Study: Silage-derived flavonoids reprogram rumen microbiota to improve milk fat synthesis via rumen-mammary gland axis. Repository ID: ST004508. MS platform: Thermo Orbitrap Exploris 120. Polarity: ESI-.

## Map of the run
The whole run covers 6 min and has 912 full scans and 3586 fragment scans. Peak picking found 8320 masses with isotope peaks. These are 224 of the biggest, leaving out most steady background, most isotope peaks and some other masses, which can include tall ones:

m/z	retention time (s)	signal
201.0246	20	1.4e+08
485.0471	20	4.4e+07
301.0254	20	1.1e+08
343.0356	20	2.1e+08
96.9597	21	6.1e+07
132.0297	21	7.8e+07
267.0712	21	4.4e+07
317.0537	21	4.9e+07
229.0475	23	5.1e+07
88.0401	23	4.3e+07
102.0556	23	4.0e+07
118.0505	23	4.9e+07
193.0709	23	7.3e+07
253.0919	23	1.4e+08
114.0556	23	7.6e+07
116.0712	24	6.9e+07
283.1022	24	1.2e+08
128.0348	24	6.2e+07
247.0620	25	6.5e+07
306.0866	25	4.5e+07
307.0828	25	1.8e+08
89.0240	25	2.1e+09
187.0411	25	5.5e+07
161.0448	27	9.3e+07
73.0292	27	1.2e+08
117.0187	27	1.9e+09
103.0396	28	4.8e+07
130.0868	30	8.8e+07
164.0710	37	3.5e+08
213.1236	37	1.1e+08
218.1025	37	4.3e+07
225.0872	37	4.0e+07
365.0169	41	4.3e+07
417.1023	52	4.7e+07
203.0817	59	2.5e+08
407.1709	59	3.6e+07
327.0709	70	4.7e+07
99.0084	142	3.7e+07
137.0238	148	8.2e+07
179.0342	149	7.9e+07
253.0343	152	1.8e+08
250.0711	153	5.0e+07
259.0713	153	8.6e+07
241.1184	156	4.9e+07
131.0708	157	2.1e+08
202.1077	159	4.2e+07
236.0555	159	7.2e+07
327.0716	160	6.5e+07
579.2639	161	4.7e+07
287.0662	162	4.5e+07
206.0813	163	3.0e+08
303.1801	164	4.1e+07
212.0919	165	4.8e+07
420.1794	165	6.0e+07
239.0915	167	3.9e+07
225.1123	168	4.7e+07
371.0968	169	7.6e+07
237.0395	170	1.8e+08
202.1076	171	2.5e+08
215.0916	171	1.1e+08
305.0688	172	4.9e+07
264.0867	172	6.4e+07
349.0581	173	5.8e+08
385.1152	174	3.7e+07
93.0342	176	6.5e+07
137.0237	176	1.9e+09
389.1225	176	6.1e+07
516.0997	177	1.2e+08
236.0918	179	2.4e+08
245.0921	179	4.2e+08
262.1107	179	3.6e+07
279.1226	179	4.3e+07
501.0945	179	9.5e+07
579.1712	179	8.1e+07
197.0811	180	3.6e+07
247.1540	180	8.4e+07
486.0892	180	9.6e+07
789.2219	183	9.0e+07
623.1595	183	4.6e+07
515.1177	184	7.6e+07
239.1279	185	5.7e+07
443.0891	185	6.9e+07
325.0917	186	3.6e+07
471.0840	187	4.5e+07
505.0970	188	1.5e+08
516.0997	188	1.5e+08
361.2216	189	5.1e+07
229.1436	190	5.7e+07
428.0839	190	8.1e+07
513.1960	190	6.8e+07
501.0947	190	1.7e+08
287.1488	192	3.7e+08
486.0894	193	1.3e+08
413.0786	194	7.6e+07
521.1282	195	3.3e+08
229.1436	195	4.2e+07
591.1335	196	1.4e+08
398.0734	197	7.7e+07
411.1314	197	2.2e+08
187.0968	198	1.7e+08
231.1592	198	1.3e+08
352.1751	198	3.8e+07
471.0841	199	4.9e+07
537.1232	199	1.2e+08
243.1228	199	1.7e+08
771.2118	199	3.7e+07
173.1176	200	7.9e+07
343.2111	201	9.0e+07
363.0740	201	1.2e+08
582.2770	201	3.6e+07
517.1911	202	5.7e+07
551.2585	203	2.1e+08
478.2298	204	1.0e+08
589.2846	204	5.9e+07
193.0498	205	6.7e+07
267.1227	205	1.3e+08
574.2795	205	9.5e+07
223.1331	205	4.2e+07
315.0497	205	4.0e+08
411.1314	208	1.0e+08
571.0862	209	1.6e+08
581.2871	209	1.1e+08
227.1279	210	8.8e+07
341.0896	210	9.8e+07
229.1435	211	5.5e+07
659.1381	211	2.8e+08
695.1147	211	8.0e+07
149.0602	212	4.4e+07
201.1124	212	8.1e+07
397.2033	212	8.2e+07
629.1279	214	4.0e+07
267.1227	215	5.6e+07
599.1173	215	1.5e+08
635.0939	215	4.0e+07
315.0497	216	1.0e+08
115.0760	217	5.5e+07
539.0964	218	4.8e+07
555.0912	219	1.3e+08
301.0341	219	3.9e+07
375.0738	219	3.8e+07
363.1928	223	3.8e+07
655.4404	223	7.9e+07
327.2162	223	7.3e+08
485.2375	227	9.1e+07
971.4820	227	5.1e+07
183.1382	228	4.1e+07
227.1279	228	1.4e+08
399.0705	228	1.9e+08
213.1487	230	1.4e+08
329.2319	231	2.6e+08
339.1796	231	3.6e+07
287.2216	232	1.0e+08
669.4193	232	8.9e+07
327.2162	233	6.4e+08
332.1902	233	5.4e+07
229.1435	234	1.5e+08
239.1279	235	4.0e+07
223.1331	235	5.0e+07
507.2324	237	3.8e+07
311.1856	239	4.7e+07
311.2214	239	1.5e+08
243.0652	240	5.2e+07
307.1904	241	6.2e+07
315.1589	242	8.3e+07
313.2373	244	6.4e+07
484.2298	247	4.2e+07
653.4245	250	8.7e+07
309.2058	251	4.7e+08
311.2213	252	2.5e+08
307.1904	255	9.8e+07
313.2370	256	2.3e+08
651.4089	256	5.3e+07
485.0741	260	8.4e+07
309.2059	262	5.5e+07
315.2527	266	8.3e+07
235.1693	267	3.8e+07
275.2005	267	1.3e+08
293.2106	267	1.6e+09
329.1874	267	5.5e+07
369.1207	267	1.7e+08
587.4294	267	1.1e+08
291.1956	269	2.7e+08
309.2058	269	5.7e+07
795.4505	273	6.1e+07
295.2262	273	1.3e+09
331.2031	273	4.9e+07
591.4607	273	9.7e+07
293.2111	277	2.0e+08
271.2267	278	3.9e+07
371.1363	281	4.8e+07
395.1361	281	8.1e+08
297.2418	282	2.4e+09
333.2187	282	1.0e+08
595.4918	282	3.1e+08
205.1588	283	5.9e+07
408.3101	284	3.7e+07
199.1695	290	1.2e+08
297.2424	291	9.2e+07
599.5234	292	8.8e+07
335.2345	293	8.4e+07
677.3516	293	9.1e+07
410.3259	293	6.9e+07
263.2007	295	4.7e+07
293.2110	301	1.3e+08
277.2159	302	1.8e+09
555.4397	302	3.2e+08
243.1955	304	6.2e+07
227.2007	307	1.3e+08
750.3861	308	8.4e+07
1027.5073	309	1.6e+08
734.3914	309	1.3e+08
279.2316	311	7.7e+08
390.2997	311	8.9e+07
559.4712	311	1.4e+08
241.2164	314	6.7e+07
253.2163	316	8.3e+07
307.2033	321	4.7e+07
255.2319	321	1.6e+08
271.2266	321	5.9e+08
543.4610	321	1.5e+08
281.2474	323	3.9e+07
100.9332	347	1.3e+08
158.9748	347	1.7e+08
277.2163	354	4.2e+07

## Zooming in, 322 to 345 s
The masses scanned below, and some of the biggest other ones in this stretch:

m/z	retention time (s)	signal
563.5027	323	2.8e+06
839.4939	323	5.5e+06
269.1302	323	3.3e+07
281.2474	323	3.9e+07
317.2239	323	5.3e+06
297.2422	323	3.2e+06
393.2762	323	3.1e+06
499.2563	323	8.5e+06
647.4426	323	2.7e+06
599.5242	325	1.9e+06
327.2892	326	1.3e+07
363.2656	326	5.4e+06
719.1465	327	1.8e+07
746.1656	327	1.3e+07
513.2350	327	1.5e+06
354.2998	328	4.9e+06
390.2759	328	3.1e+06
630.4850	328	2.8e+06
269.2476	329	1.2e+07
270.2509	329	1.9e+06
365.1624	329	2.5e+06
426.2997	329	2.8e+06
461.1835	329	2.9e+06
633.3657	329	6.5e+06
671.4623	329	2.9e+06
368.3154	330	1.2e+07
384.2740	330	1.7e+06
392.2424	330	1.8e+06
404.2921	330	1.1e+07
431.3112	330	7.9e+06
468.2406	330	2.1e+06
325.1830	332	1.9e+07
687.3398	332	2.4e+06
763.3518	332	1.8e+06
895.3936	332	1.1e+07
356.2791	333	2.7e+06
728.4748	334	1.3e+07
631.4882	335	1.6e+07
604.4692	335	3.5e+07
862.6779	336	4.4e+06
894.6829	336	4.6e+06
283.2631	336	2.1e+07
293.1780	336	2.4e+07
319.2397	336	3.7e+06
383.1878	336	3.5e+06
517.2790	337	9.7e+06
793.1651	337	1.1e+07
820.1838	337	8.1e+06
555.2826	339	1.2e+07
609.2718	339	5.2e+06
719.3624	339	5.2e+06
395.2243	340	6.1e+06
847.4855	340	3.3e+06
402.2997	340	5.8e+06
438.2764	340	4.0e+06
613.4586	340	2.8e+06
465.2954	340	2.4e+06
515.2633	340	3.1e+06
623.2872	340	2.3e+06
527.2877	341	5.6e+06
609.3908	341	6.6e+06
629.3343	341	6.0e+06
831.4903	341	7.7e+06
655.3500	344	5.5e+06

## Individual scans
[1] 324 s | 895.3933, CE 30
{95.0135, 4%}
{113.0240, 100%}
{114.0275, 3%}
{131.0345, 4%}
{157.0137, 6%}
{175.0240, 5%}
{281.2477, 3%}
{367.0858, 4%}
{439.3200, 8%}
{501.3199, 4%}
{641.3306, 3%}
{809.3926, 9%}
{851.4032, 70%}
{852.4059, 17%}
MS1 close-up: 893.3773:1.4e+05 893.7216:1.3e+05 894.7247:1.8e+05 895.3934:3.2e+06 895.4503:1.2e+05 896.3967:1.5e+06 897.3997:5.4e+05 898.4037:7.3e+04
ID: C44H63O19-; most likely C44H64O19 as [M-H]-. No structure assigned.
Peak formulas, by exact mass:
- 113.0240: C5H5O3-
- 157.0137: C6H5O5-
- 175.0240: C6H7O6-
- 439.3200: C29H43O3-
- 501.3199: C30H45O6-
- 809.3926: C41H61O16- (C3H2O3 lost)
- 851.4032: C43H63O17- (CO2 lost)

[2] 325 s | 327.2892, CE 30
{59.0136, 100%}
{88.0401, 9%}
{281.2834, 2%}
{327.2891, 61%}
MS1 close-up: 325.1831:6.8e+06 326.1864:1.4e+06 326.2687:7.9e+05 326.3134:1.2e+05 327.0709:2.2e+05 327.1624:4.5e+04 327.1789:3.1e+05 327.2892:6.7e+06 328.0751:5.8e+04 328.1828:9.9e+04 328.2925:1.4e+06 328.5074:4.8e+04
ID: Ion formula C20H39O3-; adduct and structure open. Class: Fatty Acyls.
Peak formulas, by exact mass:
- 59.0136: C2H3O2-
- 327.2891: precursor

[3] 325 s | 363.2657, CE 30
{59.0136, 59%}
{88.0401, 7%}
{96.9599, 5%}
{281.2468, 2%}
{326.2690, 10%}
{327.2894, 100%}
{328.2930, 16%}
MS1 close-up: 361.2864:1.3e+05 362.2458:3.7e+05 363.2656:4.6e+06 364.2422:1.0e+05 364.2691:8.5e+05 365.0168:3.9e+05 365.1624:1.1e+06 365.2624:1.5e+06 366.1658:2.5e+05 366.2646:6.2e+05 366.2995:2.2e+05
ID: C20H40ClO3-; most likely C20H40O3 as [M+Cl]-. No structure assigned.
Peak formulas, by exact mass:
- 59.0136: C2H3O2-
- 327.2894: C20H39O3- (HCl lost)

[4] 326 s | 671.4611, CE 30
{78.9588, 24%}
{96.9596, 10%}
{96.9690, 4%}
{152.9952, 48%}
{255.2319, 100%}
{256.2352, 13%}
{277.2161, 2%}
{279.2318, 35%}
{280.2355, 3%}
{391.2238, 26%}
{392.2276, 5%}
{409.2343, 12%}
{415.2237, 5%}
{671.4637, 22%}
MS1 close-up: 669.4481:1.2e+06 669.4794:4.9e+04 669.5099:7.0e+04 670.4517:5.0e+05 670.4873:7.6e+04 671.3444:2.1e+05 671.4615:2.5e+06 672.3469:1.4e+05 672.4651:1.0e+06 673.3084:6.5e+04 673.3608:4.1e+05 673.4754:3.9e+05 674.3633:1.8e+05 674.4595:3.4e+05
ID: Fragments are those of a phosphatidic acid. Mass fits PA 16:0_18:2, C37H69O8P, as [M-H]-.
Peak formulas, by exact mass:
- 78.9588: O3P-
- 152.9952: C3H6O5P-
- 255.2319: C16H31O2-
- 279.2318: C18H31O2-
- 391.2238: C19H36O6P-
- 409.2343: C19H38O7P-
- 415.2237: C21H36O6P-
- 671.4637: precursor

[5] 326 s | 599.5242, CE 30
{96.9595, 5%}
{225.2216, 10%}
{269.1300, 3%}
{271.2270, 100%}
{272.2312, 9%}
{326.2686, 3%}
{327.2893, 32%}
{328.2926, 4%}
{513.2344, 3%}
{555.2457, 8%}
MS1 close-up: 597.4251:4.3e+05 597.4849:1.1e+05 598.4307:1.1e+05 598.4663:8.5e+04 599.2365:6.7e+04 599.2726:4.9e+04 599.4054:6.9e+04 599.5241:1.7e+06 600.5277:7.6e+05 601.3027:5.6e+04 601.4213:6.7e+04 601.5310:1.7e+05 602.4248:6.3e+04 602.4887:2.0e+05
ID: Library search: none. Formula candidates: C36H71O6- 0.78. Under C36H71O6-: fragments: 327.2893 C20H39O3-, 271.2270 C16H31O3-, 225.2216 C15H29O-.

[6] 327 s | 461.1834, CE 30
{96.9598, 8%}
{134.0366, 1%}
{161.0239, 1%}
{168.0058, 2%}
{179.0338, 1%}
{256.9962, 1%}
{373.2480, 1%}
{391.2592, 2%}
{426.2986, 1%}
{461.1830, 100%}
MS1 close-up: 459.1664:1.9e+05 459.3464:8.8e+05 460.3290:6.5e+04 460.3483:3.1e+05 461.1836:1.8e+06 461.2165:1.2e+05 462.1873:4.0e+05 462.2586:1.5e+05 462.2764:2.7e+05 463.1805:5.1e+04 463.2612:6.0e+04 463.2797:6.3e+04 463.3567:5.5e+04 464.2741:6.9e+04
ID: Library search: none. Formula candidates: C21H33O9S- 0.28.

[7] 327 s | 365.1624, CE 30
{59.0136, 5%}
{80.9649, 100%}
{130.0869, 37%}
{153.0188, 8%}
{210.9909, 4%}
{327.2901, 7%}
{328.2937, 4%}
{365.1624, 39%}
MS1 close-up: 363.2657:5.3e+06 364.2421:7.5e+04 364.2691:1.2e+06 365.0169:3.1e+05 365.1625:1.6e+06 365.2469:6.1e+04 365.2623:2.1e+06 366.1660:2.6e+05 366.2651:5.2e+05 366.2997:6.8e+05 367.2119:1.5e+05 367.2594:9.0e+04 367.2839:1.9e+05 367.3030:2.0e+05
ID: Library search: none. No confident formula. Fragments with one fitting formula: 130.0869 C6H12NO2-, 59.0136 C2H3O2-. The spectrum may be mixed.

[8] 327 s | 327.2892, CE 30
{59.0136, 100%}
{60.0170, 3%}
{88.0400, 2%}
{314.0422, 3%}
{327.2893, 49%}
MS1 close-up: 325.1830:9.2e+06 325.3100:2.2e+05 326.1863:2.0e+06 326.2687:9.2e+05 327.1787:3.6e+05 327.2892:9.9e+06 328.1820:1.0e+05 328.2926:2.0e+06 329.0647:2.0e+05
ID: Elutes with scan 3, and together they fit one molecule, C20H40O3, as [M+Cl]- there and [M-H]- here. The ion is then C20H39O3-.
Peak formulas, by exact mass:
- 59.0136: C2H3O2-
- 327.2893: precursor

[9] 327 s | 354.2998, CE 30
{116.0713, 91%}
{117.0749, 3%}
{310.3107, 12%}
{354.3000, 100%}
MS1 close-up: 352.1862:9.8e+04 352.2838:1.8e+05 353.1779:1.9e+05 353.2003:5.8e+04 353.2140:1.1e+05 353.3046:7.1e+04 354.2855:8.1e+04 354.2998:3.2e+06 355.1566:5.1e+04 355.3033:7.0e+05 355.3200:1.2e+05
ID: Ion formula C21H40NO3-; adduct and structure open. Class: Carboxylic acids and derivatives.
Peak formulas, by exact mass:
- 116.0713: C5H10NO2-
- 310.3107: C20H40NO- (CO2 lost)
- 354.3000: precursor

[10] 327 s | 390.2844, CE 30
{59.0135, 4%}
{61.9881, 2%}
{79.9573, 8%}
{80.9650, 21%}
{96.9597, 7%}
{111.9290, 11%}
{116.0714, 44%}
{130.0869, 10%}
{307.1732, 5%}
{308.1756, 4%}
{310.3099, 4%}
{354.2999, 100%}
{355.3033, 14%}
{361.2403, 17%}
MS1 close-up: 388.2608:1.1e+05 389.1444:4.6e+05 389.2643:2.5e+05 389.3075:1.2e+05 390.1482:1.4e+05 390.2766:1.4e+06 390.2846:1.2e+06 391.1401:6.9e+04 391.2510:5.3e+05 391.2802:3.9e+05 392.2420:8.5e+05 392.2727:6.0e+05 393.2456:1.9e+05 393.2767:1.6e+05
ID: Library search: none. No confident formula. Fragments with one fitting formula: 130.0869 C6H12NO2-, 116.0714 C5H10NO2-. The spectrum may be mixed.

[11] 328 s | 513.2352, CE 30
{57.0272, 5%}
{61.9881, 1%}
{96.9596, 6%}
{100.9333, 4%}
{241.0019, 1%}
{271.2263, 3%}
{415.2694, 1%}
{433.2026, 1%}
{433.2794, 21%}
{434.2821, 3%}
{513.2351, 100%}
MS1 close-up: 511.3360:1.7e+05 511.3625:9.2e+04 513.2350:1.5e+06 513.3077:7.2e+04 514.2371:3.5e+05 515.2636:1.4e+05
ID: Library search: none. Formula candidates: C22H41O11S- 0.11. Neutral losses: SO3 to 433.2794.

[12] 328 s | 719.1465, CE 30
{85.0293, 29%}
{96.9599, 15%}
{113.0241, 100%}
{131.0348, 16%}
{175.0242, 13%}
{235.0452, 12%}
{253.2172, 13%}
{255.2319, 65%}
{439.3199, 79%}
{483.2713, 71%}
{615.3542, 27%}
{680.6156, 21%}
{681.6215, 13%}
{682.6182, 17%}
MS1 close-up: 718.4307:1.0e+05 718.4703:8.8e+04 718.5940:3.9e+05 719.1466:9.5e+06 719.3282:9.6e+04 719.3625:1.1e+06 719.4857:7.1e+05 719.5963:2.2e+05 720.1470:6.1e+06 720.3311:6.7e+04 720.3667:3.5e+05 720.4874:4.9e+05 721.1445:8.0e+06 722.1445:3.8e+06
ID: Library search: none. No confident formula. Fragments with one fitting formula: 131.0348 C5H7O4-, 113.0241 C5H5O3-, 85.0293 C4H5O2-.

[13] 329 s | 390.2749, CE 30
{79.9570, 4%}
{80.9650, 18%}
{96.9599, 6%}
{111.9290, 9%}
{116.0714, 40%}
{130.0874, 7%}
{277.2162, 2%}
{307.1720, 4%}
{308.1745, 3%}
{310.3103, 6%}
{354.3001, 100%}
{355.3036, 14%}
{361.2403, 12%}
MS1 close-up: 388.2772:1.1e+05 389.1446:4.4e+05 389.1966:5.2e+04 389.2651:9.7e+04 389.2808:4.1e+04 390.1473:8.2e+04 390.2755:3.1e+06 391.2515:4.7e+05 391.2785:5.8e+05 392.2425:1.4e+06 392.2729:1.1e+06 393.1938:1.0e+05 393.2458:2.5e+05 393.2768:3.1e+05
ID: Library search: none. No confident formula. Fragments with one fitting formula: 130.0874 C6H12NO2-, 116.0714 C5H10NO2-.

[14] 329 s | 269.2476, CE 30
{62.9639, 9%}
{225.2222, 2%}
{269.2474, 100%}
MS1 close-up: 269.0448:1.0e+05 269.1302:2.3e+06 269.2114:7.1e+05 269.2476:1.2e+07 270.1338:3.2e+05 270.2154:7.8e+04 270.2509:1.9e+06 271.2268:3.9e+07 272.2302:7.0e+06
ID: Best ion formula, uncertain: C17H33O2-.

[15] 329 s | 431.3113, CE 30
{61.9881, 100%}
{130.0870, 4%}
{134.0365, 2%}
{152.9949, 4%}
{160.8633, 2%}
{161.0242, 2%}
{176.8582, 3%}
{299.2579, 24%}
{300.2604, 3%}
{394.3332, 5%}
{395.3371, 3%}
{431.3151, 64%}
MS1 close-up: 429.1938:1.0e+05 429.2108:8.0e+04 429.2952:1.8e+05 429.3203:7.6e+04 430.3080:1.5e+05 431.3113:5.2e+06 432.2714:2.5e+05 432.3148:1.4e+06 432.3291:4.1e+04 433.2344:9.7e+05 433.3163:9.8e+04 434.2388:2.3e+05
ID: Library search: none. Formula candidates: C22H43N2O6- 0.52.

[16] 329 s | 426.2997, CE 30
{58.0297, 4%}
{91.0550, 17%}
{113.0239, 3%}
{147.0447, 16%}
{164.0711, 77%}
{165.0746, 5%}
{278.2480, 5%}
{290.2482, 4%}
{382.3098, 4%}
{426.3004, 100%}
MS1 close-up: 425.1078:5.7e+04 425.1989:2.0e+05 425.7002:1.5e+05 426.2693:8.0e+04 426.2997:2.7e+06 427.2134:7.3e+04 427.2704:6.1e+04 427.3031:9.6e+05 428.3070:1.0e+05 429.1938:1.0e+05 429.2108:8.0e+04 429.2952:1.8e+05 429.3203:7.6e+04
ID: A weak lead: FA 18:2 amide of phenylalanine, C27H41NO3, [M-H]-.
Peak formulas, by exact mass:
- 58.0297: C2H4NO-
- 91.0550: C7H7-
- 147.0447: C9H7O2-
- 164.0711: C9H10NO2-
- 278.2480: C18H32NO-
- 290.2482: C19H32NO-
- 382.3098: C26H40NO- (CO2 lost)
- 426.3004: precursor

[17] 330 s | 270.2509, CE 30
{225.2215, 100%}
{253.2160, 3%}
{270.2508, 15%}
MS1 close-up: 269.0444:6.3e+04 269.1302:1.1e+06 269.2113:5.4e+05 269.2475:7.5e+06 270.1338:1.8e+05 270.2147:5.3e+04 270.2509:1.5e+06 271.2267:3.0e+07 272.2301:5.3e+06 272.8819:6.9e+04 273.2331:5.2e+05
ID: Best ion formula, uncertain: C17H33O2-. The selected precursor is its M+1 isotope peak.

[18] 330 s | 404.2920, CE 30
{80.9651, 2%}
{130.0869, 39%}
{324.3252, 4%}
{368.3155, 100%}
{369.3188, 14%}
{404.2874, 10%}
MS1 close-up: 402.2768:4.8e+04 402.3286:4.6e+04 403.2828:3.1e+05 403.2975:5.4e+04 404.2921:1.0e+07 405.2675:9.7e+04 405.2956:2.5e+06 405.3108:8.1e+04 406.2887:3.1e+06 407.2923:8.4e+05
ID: Tentatively Leu-C16:0, CCCCCCCCCCCCCCCC(=O)NC(CC(C)C)C(=O)O or a related isomer (C22H43NO3, [M+Cl]-).
Structure candidates for C22H43NO3 [M+Cl]-, most likely first:
- 25% Leu-C16:0, CCCCCCCCCCCCCCCC(=O)NC(CC(C)C)C(=O)O
- 9% N-Palmitoyl isoleucine, CCCCCCCCCCCCCCCC(=O)NC(C(=O)O)C(C)CC
- 9% 6-(hexadecanoylamino)hexanoic acid, CCCCCCCCCCCCCCCC(=O)NCCCCCC(=O)O
- 5% 2-(hexadecanoylamino)hexanoic acid, CCCCCCCCCCCCCCCC(=O)NC(CCCC)C(=O)O
- 52% none of these
Peak formulas, by exact mass:
- 130.0869: C6H12NO2-
- 324.3252: C21H42NO- (CHClO2 lost)
- 368.3155: C22H42NO3- (HCl lost)
- 404.2874: precursor

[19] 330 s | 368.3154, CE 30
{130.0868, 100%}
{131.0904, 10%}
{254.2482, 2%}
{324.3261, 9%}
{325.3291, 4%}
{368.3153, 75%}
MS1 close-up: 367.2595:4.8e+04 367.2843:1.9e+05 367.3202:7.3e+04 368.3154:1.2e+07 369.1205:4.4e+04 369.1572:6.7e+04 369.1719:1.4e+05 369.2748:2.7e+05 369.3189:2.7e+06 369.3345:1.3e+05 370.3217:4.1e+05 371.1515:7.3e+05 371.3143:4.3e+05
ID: Appears at about the same time as scan 18, and the two masses fit one molecule, C22H43NO3, as [M+Cl]- there and [M-H]- here. That would make the ion C22H42NO3-.
Peak formulas, by exact mass:
- 130.0868: C6H12NO2-
- 324.3261: C21H42NO- (CO2 lost)
- 368.3153: precursor

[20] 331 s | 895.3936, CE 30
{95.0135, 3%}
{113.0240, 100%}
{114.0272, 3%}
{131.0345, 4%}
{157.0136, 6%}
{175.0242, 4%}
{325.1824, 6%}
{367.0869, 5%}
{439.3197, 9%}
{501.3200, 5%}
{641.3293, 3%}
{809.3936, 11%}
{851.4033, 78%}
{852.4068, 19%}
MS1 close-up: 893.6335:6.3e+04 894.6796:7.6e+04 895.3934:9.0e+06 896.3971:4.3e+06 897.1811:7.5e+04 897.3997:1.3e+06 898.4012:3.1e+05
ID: C44H63O19-; most likely C44H64O19 as [M-H]-. No structure assigned.
Peak formulas, by exact mass:
- 113.0240: C5H5O3-
- 131.0345: C5H7O4-
- 157.0136: C6H5O5-
- 175.0242: C6H7O6-
- 367.0869: C13H19O12-
- 439.3197: C29H43O3-
- 501.3200: C30H45O6-
- 809.3936: C41H61O16- (C3H2O3 lost)
- 851.4033: C43H63O17- (CO2 lost)

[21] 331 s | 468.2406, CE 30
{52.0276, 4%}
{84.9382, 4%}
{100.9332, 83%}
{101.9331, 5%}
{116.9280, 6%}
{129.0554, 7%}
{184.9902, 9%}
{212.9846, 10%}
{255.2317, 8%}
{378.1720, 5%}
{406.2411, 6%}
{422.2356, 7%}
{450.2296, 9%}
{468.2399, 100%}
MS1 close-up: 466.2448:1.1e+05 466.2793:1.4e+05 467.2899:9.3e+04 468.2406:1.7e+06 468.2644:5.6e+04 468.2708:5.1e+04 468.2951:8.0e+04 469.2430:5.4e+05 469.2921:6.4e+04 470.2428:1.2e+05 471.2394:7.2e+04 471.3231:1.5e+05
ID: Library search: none. No confident formula. Neutral losses: H2O to 450.2296. Fragments with one fitting formula: 129.0554 C6H9O3-.

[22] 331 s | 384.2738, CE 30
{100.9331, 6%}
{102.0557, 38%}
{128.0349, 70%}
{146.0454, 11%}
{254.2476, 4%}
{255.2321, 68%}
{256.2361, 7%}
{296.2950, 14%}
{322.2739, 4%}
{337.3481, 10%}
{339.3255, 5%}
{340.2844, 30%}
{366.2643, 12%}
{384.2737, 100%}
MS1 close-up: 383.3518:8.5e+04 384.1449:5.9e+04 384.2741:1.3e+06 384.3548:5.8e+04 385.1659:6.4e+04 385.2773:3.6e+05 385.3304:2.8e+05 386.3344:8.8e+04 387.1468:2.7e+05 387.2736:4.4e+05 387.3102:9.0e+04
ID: Ion formula C21H38NO5-; adduct and structure open.
Peak formulas, by exact mass:
- 102.0557: C4H8NO2-
- 128.0349: C5H6NO3-
- 146.0454: C5H8NO4-
- 254.2476: C16H32NO-
- 255.2321: C16H31O2-
- 296.2950: C19H38NO- (C2O4 lost)
- 322.2739: C20H36NO2- (CH2O3 lost)
- 340.2844: C20H38NO3- (CO2 lost)
- 366.2643: C21H36NO4- (H2O lost)
- 384.2737: precursor

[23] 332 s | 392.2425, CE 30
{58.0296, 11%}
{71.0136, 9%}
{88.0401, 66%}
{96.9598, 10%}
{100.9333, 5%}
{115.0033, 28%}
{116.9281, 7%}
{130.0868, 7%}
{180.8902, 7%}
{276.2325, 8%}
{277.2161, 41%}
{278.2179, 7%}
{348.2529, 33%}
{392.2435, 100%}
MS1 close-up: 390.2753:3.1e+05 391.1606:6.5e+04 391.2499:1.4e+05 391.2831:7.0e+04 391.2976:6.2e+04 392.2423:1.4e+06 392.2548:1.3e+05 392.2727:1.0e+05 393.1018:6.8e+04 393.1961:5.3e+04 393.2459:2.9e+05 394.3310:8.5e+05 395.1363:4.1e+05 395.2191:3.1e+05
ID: C22H34NO5-; most likely C22H35NO5 as [M-H]-. No structure assigned.
Peak formulas, by exact mass:
- 58.0296: C2H4NO-
- 71.0136: C3H3O2-
- 88.0401: C3H6NO2-
- 115.0033: C4H3O4-
- 130.0868: C6H12NO2-
- 276.2325: C18H30NO-
- 277.2161: C18H29O2-
- 348.2529: C21H34NO3- (CO2 lost)
- 392.2435: precursor

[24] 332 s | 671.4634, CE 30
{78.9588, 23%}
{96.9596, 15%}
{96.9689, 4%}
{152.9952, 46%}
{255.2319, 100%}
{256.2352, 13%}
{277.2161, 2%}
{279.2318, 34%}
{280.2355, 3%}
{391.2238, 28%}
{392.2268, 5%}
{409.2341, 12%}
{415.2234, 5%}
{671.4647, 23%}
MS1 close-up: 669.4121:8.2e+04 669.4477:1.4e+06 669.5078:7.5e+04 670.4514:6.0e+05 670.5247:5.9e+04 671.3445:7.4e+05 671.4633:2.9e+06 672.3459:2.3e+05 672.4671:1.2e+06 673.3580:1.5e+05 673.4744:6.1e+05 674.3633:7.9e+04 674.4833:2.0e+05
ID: phosphatidic acid; PA 16:0_18:2; C37H69O8P; [M-H]-.
Peak formulas, by exact mass:
- 78.9588: O3P-
- 152.9952: C3H6O5P-
- 255.2319: C16H31O2-
- 279.2318: C18H31O2-
- 391.2238: C19H36O6P-
- 409.2341: C19H38O7P-
- 415.2234: C21H36O6P-
- 671.4647: precursor

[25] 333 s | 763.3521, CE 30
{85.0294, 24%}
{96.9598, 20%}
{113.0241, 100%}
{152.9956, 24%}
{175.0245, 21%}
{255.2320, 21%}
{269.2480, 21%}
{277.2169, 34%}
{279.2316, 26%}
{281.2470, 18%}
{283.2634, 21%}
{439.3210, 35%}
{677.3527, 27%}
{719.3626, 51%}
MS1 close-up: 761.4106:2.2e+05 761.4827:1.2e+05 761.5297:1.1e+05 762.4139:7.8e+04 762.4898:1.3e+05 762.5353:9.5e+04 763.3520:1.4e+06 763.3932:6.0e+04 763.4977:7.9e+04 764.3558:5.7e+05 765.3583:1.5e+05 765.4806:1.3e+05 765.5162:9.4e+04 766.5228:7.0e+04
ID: C39H55O15-; most likely C39H56O15 as [M-H]-. No structure assigned.
Peak formulas, by exact mass:
- 85.0294: C4H5O2-
- 113.0241: C5H5O3-
- 175.0245: C6H7O6-
- 255.2320: C16H31O2-
- 269.2480: C17H33O2-
- 277.2169: C18H29O2-
- 279.2316: C18H31O2-
- 281.2470: C18H33O2-
- 283.2634: C18H35O2-
- 439.3210: C29H43O3-
- 677.3527: C36H53O12- (C3H2O3 lost)
- 719.3626: C38H55O13- (CO2 lost)

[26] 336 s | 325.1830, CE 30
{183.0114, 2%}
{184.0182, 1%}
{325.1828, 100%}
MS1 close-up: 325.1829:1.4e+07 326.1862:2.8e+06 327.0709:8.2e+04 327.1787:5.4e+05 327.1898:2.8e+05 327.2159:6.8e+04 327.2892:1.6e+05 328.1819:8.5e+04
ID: C18H29O3S-; most likely C18H30O3S as [M-H]-. No structure assigned. Class: Benzene and substituted derivatives.
Structure candidates for C18H30O3S [M-H]-, most likely first:
- 18% 4-dodecan-2-ylbenzenesulfonic acid, CCCCCCCCCCC(C)c1ccc(S(=O)(=O)O)cc1
- 12% 4-dodecan-3-ylbenzenesulfonic acid, CCCCCCCCCC(CC)c1ccc(S(=O)(=O)O)cc1
- 5% 4-dodecan-4-ylbenzenesulfonic acid, CCCCCCCCC(CCC)c1ccc(S(=O)(=O)O)cc1
- 3% 4-dodecan-5-ylbenzenesulfonic acid, CCCCCCCC(CCCC)c1ccc(S(=O)(=O)O)cc1
- 62% none of these
Peak formulas, by exact mass:
- 183.0114: C8H7O3S-
- 325.1828: precursor

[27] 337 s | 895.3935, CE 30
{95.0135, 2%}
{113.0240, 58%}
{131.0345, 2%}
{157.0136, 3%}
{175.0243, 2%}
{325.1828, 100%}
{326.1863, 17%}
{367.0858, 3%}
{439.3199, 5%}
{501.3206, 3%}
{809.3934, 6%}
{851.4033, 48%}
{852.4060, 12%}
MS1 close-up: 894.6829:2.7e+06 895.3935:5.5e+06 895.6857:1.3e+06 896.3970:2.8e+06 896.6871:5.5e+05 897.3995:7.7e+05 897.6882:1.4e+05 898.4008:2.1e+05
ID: C44H63O19-; most likely C44H64O19 as [M-H]-. No structure assigned.

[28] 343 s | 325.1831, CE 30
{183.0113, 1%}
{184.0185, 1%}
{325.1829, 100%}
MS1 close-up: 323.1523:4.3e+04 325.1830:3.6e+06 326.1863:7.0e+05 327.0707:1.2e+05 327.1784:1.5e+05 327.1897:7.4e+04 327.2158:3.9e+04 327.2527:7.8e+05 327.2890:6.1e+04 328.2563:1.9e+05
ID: Tentatively 4-dodecan-2-ylbenzenesulfonic acid, CCCCCCCCCCC(C)c1ccc(S(=O)(=O)O)cc1 or a related isomer (C18H30O3S, [M-H]-). Class: Benzene and substituted derivatives.
Structure candidates for C18H30O3S [M-H]-, most likely first:
- 38% 4-dodecan-2-ylbenzenesulfonic acid, CCCCCCCCCCC(C)c1ccc(S(=O)(=O)O)cc1
- 10% 4-dodecan-3-ylbenzenesulfonic acid, CCCCCCCCCC(CC)c1ccc(S(=O)(=O)O)cc1
- 52% none of these
Peak formulas, by exact mass:
- 183.0113: C8H7O3S-
- 184.0185: C8H8O3S-•
- 325.1829: precursor

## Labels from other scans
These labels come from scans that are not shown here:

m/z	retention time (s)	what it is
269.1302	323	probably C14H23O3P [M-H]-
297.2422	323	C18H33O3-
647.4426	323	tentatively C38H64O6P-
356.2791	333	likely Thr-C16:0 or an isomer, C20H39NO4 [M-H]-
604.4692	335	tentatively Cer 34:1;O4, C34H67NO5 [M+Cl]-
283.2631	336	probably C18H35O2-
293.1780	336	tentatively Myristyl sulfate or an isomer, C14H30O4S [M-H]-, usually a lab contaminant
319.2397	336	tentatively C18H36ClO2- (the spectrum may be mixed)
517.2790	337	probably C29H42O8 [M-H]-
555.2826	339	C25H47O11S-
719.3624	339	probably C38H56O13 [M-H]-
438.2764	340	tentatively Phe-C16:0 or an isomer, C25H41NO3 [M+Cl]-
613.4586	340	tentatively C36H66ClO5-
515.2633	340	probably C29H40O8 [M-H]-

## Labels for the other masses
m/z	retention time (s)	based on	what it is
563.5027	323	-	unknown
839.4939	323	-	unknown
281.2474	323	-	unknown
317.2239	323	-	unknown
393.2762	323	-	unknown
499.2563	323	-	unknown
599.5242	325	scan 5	unknown
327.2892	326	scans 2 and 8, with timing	probably [M-H]- of the molecule that gives 363.2656 (C20H40O3)
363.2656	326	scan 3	probably C20H40O3 [M+Cl]-
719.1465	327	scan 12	unknown
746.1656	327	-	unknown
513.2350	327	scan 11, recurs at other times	unknown (perhaps background, or a peak's tail)
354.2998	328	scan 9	C21H40NO3-
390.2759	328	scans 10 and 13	unknown
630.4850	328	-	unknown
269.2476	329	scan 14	tentatively C17H33O2-
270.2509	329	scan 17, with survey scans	probably an isotope peak of 269.2476
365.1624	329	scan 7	unknown
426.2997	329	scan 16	tentatively FA 18:2 amide of phenylalanine, C27H41NO3 [M-H]-
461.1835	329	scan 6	unknown
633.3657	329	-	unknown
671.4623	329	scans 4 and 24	PA 16:0_18:2, C37H69O8P [M-H]-
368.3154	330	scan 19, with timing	probably [M-H]- of the molecule that gives 404.2921 (tentatively Leu-C16:0 or an isomer)
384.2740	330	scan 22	C21H38NO5-
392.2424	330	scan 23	probably C22H35NO5 [M-H]-
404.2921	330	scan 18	tentatively Leu-C16:0 or an isomer, C22H43NO3 [M+Cl]-
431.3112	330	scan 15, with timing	probably [M+NO3]- of the molecule that gives 404.2921 (tentatively Leu-C16:0 or an isomer)
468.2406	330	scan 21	unknown
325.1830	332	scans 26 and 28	tentatively 4-dodecan-2-ylbenzenesulfonic acid or an isomer, C18H30O3S [M-H]-, usually a lab contaminant
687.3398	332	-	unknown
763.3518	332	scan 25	probably C39H56O15 [M-H]-
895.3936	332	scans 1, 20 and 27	probably C44H64O19 [M-H]-
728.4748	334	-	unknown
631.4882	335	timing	probably [M+NO3]- of the molecule that gives 604.4692 (tentatively Cer 34:1;O4)
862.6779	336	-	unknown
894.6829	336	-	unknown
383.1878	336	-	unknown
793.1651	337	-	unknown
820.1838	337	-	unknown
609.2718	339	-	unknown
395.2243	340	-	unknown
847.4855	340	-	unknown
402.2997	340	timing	probably [M-H]- of the molecule that gives 438.2764 (tentatively Phe-C16:0 or an isomer)
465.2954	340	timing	probably [M+NO3]- of the molecule that gives 438.2764 (tentatively Phe-C16:0 or an isomer)
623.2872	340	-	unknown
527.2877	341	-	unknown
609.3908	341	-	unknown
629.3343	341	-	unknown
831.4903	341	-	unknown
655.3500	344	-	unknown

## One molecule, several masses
- At 326 s, 2 masses probably come from one molecule, C20H40O3: 363.2656 [M+Cl]- and 327.2892 [M-H]-.
- At 330 s, 3 masses probably come from one molecule, tentatively Leu-C16:0 or an isomer (C22H43NO3): 404.2921 [M+Cl]-, 368.3154 [M-H]- and 431.3112 [M+NO3]-.
- At 335 s, 2 masses probably come from one molecule, tentatively Cer 34:1;O4 (C34H67NO5): 604.4692 [M+Cl]- and 631.4882 [M+NO3]-.
- At 340 s, 3 masses probably come from one molecule, tentatively Phe-C16:0 or an isomer (C25H41NO3): 438.2764 [M+Cl]-, 402.2997 [M-H]- and 465.2954 [M+NO3]-.